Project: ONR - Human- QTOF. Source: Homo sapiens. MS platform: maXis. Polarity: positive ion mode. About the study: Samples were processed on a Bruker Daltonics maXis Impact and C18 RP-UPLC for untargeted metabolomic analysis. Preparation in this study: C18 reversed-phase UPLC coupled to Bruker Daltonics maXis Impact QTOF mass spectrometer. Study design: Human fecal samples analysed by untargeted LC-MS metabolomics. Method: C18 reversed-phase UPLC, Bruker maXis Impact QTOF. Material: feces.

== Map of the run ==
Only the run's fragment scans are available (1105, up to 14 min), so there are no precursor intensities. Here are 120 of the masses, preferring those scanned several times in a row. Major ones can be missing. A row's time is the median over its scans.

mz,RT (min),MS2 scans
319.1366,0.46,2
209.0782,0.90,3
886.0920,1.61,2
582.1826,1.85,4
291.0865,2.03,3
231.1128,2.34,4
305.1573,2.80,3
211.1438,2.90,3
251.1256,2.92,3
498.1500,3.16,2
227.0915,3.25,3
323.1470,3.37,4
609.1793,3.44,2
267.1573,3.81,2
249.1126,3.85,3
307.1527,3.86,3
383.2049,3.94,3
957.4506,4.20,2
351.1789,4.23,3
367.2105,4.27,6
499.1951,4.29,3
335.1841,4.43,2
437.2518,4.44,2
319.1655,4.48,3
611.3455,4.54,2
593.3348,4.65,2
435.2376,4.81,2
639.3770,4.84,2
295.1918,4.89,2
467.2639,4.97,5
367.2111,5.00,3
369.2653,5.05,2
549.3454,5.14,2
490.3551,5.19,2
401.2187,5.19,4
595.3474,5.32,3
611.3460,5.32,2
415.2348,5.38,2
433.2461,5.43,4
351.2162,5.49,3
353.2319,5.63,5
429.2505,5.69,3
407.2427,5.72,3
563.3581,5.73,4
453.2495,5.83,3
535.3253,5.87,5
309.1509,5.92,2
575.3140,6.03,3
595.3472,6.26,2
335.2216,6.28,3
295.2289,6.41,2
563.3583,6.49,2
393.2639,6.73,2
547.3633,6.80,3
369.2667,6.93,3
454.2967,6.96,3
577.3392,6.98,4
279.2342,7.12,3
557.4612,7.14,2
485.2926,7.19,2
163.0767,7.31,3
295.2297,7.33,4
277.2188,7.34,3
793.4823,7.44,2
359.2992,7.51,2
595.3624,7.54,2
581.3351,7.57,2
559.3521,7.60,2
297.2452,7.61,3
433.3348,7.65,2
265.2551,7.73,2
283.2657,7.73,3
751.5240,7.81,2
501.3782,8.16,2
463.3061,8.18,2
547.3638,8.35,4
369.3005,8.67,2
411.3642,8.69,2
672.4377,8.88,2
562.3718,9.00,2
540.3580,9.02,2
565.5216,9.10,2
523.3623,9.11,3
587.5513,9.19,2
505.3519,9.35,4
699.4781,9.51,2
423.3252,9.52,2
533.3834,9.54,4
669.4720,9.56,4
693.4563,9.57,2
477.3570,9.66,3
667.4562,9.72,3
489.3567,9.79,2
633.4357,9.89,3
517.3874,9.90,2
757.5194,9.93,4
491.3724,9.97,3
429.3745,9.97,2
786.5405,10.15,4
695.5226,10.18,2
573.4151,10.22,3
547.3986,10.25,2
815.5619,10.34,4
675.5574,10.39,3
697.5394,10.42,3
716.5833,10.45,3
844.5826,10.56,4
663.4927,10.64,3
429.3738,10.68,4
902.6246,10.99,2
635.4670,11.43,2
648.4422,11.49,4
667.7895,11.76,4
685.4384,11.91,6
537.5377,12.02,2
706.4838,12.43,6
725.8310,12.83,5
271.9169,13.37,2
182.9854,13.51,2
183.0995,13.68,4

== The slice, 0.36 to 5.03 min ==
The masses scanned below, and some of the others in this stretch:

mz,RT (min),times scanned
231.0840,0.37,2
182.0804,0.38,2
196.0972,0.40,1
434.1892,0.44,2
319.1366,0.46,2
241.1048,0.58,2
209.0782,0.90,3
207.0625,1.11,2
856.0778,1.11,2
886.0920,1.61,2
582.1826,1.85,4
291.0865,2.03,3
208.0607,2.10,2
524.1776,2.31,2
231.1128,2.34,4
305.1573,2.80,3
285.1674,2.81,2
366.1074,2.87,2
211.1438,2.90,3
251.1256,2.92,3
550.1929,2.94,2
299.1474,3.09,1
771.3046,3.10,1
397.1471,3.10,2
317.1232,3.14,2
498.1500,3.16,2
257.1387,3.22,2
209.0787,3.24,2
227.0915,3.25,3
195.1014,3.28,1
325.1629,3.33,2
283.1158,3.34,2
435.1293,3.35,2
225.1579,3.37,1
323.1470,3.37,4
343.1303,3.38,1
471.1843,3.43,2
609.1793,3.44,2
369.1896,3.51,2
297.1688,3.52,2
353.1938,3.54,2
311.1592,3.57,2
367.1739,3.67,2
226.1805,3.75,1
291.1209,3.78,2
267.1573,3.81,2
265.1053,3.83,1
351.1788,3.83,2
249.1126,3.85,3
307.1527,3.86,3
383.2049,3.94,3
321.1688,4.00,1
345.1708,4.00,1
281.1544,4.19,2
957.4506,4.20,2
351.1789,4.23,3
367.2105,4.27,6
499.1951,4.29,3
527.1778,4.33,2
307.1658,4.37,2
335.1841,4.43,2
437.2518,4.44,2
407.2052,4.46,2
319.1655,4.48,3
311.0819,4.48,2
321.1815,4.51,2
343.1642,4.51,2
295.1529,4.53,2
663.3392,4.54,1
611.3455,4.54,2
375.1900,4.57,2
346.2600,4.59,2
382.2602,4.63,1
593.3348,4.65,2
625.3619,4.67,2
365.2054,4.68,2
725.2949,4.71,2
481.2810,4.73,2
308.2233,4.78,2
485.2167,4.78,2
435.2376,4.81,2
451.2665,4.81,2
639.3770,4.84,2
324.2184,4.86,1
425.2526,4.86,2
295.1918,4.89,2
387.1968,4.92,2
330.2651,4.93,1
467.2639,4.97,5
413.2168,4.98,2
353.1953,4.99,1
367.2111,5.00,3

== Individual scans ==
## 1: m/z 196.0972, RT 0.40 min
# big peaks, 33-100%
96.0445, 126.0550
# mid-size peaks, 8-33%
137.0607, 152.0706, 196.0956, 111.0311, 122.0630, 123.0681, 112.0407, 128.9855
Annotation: Likely formula C10H13NO3 ([M+H]+, ion C10H14NO3+).

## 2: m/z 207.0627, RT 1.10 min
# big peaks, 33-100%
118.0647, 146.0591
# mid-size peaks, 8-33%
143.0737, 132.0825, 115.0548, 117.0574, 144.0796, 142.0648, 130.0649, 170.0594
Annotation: Tentative composition C10H11N2OS+. The call may need more than this one scan.

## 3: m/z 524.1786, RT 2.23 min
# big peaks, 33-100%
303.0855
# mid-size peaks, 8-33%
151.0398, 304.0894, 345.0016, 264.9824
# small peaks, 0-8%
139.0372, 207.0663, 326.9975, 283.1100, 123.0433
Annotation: Formula candidates: C22H31NNaO12+ 0.10. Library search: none.

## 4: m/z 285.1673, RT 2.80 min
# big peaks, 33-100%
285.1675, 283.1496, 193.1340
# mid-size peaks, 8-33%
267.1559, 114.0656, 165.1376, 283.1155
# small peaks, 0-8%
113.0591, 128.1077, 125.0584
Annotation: Precursor loses H2O to 267.1559. No confident formula. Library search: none.

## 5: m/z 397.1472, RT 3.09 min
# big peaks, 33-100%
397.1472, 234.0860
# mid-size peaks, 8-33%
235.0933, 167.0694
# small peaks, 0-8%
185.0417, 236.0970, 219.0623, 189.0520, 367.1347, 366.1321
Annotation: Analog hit: Syringin | COc1cc(C=CCO)cc(OC)c1OC1OC(CO)C(O)C(O)C1O | [M+Na]+ | delta +2.0157 | +H2. So [M+Na]+ of C17H26O9. The link is tentative.

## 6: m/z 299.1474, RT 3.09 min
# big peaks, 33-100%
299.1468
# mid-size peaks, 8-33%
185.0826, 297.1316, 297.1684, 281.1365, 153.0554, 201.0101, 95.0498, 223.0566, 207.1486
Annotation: Precursor loses H2O to 281.1365. No confident formula. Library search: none.

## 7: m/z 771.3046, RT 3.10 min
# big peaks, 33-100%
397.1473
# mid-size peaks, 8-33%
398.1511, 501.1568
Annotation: Comes out with scan 5, and together they fit one molecule, C17H26O9, as [M+Na]+ there and [2M+Na]+ here. So this ion is probably C34H52NaO18+.

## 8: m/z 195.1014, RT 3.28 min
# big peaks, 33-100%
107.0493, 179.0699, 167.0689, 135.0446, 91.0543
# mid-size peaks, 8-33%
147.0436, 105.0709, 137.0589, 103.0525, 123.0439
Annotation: Precursor loses C2H4 to 167.0689. Tentative composition C11H15O3+.

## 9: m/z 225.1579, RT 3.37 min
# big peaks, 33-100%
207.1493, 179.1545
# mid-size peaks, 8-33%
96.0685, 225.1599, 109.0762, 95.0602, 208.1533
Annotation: Likely formula C12H20N2O2 ([M+H]+, ion C12H21N2O2+).
Chance of each structure for C12H20N2O2 [M+H]+: 8-(1-methylimidazol-2-yl)octanoic acid, Cn1ccnc1CCCCCCCC(=O)O (0.50); none of these (0.50)

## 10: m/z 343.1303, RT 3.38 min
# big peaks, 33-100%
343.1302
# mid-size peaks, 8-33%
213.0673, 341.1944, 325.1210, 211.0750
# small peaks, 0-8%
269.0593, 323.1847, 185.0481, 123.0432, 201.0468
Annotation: Precursor loses H2O to 325.1210. No confident formula. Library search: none.

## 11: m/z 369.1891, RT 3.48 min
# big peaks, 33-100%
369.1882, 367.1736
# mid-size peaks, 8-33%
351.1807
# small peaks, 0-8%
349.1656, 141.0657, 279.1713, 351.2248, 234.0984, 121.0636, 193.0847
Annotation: Formula candidates: C14H29N2O9+ 0.58. Top candidate: [M+H]+ of C14H28N2O9. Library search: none.

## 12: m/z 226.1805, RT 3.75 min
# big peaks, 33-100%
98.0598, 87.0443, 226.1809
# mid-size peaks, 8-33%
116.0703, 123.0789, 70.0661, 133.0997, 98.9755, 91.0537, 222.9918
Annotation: Tentative composition C13H24NO2+.

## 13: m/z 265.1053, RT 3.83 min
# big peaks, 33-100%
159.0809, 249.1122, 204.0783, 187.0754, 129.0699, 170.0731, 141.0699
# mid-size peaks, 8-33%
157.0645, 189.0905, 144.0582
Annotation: Formula candidates: C12H16F3O3+ 0.12. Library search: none.

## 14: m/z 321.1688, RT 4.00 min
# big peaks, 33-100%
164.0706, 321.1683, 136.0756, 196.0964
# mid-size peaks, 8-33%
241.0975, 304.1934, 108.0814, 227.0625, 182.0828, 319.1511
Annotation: No confident formula. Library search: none.

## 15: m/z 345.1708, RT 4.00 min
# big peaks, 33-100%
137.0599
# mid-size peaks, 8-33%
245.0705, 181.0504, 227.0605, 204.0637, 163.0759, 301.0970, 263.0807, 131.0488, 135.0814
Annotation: Composition C20H25O5+; not identified further.
Chance of each structure: COc1cc(CCC(O)CC(=O)CCc2ccc(O)cc2)ccc1O as [M+H]+ (0.06); Secoisolariciresinol, COc1cc(CC(CO)C(CO)Cc2ccc(O)c(OC)c2)ccc1O as [M+H-H2O]+ (0.04); none of these (0.90)

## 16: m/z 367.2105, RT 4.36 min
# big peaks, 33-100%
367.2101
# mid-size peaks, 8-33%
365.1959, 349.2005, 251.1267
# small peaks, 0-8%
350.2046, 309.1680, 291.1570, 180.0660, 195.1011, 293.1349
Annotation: Precursor loses H2O to 349.2005. Tentative composition C18H32NaO6+.
Chance of each structure for C18H32O6 [M+Na]+: delta14-9-PhytoF, CCC(O)C=CC(O)C1CC(O)C(CCCCCCCC(=O)O)O1 (0.06); delta10-13-PhytoF, CCC1OC(C(O)C=CC(O)CCCCCCCC(=O)O)CC1O (0.04); none of these (0.90)

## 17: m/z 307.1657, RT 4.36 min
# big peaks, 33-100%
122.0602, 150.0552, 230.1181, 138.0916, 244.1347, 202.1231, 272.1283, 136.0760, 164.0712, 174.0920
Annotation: Composition C16H23N2O4+; not identified further.

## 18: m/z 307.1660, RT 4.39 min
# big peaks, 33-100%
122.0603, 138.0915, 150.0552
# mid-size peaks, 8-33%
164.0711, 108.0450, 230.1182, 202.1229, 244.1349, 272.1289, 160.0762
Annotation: Precursor loses H2O + NH3 to 272.1289. Likely formula C16H22N2O4 ([M+H]+, ion C16H23N2O4+).

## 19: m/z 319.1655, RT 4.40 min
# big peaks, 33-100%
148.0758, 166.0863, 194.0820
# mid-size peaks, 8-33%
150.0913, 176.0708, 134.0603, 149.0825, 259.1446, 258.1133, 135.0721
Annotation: Precursor loses C2H4O2 to 259.1446. Likely formula C17H22N2O4 ([M+H]+, ion C17H23N2O4+).

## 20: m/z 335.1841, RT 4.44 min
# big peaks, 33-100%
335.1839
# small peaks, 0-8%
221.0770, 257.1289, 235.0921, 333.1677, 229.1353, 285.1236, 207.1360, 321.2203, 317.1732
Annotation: Precursor loses H2O to 317.1732. Tentative composition C17H28NaO5+. A better scan would help confirm this.

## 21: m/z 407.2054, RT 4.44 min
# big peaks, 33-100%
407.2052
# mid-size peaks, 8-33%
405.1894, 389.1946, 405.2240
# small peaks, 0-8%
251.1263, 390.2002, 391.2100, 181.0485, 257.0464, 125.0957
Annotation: Precursor loses H2O to 389.1946. Tentative composition C20H32NaO7+. A better scan would help confirm this.

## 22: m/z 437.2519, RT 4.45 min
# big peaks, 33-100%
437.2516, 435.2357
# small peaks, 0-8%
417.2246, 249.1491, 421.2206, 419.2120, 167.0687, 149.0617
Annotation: Tentative composition C22H38NaO7+. A better scan would help confirm this.

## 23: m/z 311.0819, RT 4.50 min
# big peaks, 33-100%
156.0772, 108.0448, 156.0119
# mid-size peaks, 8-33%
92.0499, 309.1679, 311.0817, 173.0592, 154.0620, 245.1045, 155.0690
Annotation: [M+H]+ of C12H14N4O4S, probably Sulfadimethoxine, COc1cc(NS(=O)(=O)c2ccc(N)cc2)nc(OC)n1.
Chance of each structure for C12H14N4O4S [M+H]+: Sulfadimethoxine, COc1cc(NS(=O)(=O)c2ccc(N)cc2)nc(OC)n1 (0.76); sulphamoprine, COc1cc(OC)nc(NS(=O)(=O)c2ccc(N)cc2)n1 (0.09); Sulfadoxine, COc1ncnc(NS(=O)(=O)c2ccc(N)cc2)c1OC (0.05); none of these (0.10)

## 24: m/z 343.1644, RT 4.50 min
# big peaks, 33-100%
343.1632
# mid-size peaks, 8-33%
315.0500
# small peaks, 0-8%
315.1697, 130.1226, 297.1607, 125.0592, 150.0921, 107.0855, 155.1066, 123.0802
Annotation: Precursor loses CO to 315.1697, CH2O2 to 297.1607. Tentative composition C17H24N2NaO4+. A better scan would help confirm this.

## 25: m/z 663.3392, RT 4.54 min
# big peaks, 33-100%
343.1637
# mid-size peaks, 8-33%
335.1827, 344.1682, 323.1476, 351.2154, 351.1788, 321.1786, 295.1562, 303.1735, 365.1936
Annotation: Likely formula C17H24N2O4 ([2M+Na]+, ion C34H48N4NaO8+). This ion alone may not settle the call.

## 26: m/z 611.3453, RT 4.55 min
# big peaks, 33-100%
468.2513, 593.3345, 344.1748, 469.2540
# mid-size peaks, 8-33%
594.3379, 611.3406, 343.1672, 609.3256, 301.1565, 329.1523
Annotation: Likely formula C33H46N4O7 ([M+H]+, ion C33H47N4O7+).
Chance of each structure for C33H46N4O7 [M+H]+: CCC1C(C=C2NC(Cc3[nH]c(CC4NC(=O)C(C(C)O)=C4C)c(C)c3CCC(=O)O)=C(CCC(=O)O)C2C)NC(=O)C1C (0.06); CC=C1C(O)NC(Cc2[nH]c(C=c3[nH]c(=C(O)C4NC(=O)C(C)C4CC)c(C)c3CCC(=O)O)c(CCC(=O)O)c2C)C1C (0.06); none of these (0.88)

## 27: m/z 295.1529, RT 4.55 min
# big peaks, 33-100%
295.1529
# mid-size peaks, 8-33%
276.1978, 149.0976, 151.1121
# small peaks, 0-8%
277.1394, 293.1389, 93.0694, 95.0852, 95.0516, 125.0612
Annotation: Precursor loses H2O to 277.1394. No confident formula. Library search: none.

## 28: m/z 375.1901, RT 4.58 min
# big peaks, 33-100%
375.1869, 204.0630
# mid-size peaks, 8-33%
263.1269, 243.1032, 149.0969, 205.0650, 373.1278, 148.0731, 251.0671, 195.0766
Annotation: Tentative composition C18H28N2NaO5+. This ion alone may not settle the call.

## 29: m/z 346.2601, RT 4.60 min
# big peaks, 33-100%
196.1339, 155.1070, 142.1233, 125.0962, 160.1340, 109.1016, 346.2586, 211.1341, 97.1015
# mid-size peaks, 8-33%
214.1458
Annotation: Likely formula C18H35NO5 ([M+H]+, ion C18H36NO5+).

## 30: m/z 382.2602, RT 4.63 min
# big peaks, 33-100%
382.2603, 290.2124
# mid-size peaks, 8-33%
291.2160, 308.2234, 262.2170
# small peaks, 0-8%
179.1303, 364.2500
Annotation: Likely formula C21H35NO5 ([M+H]+, ion C21H36NO5+).

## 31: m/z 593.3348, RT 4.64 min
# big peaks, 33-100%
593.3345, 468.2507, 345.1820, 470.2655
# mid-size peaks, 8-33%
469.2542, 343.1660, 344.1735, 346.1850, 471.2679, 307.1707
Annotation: Tentatively Urobilinogen, CCC1=C(C)C(Cc2[nH]c(Cc3[nH]c(CC4NC(=O)C(C)=C4CC)c(C)c3CCC(=O)O)c(CCC(=O)O)c2C)NC1=O (C33H44N4O6, [M+H]+). Class: Tetrapyrroles and derivatives.
Chance of each structure for C33H44N4O6 [M+H]+: Urobilinogen, CCC1=C(C)C(Cc2[nH]c(Cc3[nH]c(CC4NC(=O)C(C)=C4CC)c(C)c3CCC(=O)O)c(CCC(=O)O)c2C)NC1=O (0.57); CCC=C(C)C(Cc1[nH]c(C=C2N=C(CC3NC(=O)C(C)=C3CC)C(C)=C2CCC(=O)O)c(CCC(=O)O)c1C)NC=O (0.04); CCC1=C(C)C(Cc2[nH]c(Cc3[nH]c(CC4NC(=O)C(CC)=C4C)c(C)c3CCC(=O)O)c(CCC(=O)O)c2C)NC1=O (0.04); none of these (0.35)

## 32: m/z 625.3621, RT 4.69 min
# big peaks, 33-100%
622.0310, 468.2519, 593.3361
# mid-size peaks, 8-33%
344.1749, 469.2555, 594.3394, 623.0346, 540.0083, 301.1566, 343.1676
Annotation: Precursor loses CH4O to 593.3361. Likely formula C34H48N4O7 ([M+H]+, ion C34H49N4O7+).

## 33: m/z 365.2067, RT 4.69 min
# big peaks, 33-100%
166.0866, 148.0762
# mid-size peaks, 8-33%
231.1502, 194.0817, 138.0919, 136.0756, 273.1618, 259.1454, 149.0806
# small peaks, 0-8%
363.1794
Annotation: Tentative composition C19H29N2O5+.

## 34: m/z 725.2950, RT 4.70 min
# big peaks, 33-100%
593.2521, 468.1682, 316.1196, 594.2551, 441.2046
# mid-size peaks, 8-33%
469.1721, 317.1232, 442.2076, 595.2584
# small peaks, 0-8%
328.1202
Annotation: Precursor loses C5H8O4 to 593.2521. Tentative composition C37H45N2O13+.

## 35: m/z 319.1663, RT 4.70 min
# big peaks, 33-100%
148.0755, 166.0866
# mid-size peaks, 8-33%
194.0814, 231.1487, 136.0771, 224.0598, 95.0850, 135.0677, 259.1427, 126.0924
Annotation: Precursor loses C2H4O2 to 259.1427. Tentative composition C17H23N2O4+. A better scan would help confirm this.

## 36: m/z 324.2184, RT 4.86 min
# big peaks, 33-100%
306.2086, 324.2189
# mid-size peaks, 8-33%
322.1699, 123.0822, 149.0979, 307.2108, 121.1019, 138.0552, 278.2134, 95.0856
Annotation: Likely formula C18H29NO4 ([M+H]+, ion C18H30NO4+).

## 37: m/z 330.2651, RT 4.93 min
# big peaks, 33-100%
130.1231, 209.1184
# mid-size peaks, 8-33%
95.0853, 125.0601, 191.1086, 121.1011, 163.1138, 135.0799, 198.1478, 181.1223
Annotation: Tentative composition C18H36NO4+.

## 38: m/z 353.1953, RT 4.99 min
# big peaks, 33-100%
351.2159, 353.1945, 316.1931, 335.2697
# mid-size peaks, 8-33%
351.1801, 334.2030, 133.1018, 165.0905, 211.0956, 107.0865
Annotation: Fragments with one fitting formula: 107.0865 C8H11+. No confident formula. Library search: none.

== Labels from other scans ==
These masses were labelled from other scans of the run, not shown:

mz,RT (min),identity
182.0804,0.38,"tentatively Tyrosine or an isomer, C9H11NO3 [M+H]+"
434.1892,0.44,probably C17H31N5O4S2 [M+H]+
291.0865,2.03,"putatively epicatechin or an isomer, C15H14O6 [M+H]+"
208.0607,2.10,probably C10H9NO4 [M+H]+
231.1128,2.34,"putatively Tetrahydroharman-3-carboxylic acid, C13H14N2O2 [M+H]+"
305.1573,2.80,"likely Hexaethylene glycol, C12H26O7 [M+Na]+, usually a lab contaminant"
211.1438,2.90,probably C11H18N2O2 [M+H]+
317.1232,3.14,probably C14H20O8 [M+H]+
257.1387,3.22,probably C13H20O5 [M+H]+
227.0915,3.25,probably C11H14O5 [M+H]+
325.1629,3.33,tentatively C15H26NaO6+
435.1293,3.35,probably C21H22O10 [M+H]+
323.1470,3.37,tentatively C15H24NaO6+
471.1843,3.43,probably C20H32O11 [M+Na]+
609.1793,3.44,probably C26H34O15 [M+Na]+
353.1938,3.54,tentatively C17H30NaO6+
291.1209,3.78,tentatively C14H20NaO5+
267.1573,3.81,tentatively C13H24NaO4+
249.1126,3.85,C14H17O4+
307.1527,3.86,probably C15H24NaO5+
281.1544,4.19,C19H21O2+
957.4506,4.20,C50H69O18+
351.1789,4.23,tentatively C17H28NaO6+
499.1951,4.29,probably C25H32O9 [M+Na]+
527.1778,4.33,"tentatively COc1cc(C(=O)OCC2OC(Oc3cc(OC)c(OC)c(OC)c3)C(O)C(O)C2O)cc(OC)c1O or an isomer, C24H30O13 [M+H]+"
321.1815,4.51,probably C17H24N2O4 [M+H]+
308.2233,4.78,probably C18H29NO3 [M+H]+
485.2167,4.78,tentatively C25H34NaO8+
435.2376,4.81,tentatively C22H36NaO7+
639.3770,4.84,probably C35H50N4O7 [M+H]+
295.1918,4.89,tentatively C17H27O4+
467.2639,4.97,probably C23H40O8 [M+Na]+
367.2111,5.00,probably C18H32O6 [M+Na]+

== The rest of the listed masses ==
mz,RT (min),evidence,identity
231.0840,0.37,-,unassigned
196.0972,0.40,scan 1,probably C10H13NO3 [M+H]+
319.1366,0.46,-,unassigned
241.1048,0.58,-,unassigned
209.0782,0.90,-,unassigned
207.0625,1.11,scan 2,tentatively C10H11N2OS+
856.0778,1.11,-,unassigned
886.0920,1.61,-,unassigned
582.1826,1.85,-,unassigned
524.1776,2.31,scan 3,unassigned
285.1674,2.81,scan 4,unassigned
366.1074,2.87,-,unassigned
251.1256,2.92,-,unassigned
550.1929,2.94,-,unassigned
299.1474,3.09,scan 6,unassigned
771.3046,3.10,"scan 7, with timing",probably [2M+Na]+ of the molecule that gives 397.1471 (C17H26O9)
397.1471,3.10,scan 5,probably C17H26O9 [M+Na]+
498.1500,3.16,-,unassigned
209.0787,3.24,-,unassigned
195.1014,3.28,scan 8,tentatively C11H15O3+
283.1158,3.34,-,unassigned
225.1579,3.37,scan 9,probably C12H20N2O2 [M+H]+
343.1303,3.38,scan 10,unassigned
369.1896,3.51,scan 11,unassigned
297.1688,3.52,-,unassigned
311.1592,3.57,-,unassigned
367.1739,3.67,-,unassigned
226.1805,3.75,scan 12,tentatively C13H24NO2+
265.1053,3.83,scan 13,unassigned
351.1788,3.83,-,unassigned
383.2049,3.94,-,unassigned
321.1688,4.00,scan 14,unassigned
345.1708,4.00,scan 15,C20H25O5+
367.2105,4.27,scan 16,tentatively C18H32NaO6+
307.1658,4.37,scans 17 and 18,probably C16H22N2O4 [M+H]+
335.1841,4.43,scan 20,tentatively C17H28NaO5+
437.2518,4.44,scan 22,tentatively C22H38NaO7+
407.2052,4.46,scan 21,tentatively C20H32NaO7+
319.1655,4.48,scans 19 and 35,probably C17H22N2O4 [M+H]+
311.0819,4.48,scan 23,"likely Sulfadimethoxine, C12H14N4O4S [M+H]+, often an added standard"
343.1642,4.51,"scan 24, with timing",probably [M+Na]+ of the molecule that gives 321.1815 (C17H24N2O4)
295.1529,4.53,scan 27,unassigned
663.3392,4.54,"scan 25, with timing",probably [2M+Na]+ of the molecule that gives 321.1815 (C17H24N2O4)
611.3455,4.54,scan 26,probably C33H46N4O7 [M+H]+
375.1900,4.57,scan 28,tentatively C18H28N2NaO5+
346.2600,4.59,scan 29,probably C18H35NO5 [M+H]+
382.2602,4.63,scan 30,probably C21H35NO5 [M+H]+
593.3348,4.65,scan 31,"tentatively Urobilinogen, C33H44N4O6 [M+H]+"
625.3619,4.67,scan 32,probably C34H48N4O7 [M+H]+
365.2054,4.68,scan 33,tentatively C19H29N2O5+
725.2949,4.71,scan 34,tentatively C37H45N2O13+
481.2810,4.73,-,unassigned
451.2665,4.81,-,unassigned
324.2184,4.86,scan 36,probably C18H29NO4 [M+H]+
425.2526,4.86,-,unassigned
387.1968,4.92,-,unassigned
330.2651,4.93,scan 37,tentatively C18H36NO4+
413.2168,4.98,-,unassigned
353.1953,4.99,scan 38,unassigned

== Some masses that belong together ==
- At 3.10 min, 2 masses probably come from one molecule, C17H26O9: 397.1471 [M+Na]+ and 771.3046 [2M+Na]+.
- At 4.51 min, 3 masses probably come from one molecule, C17H24N2O4: 321.1815 [M+H]+, 343.1642 [M+Na]+ and 663.3392 [2M+Na]+.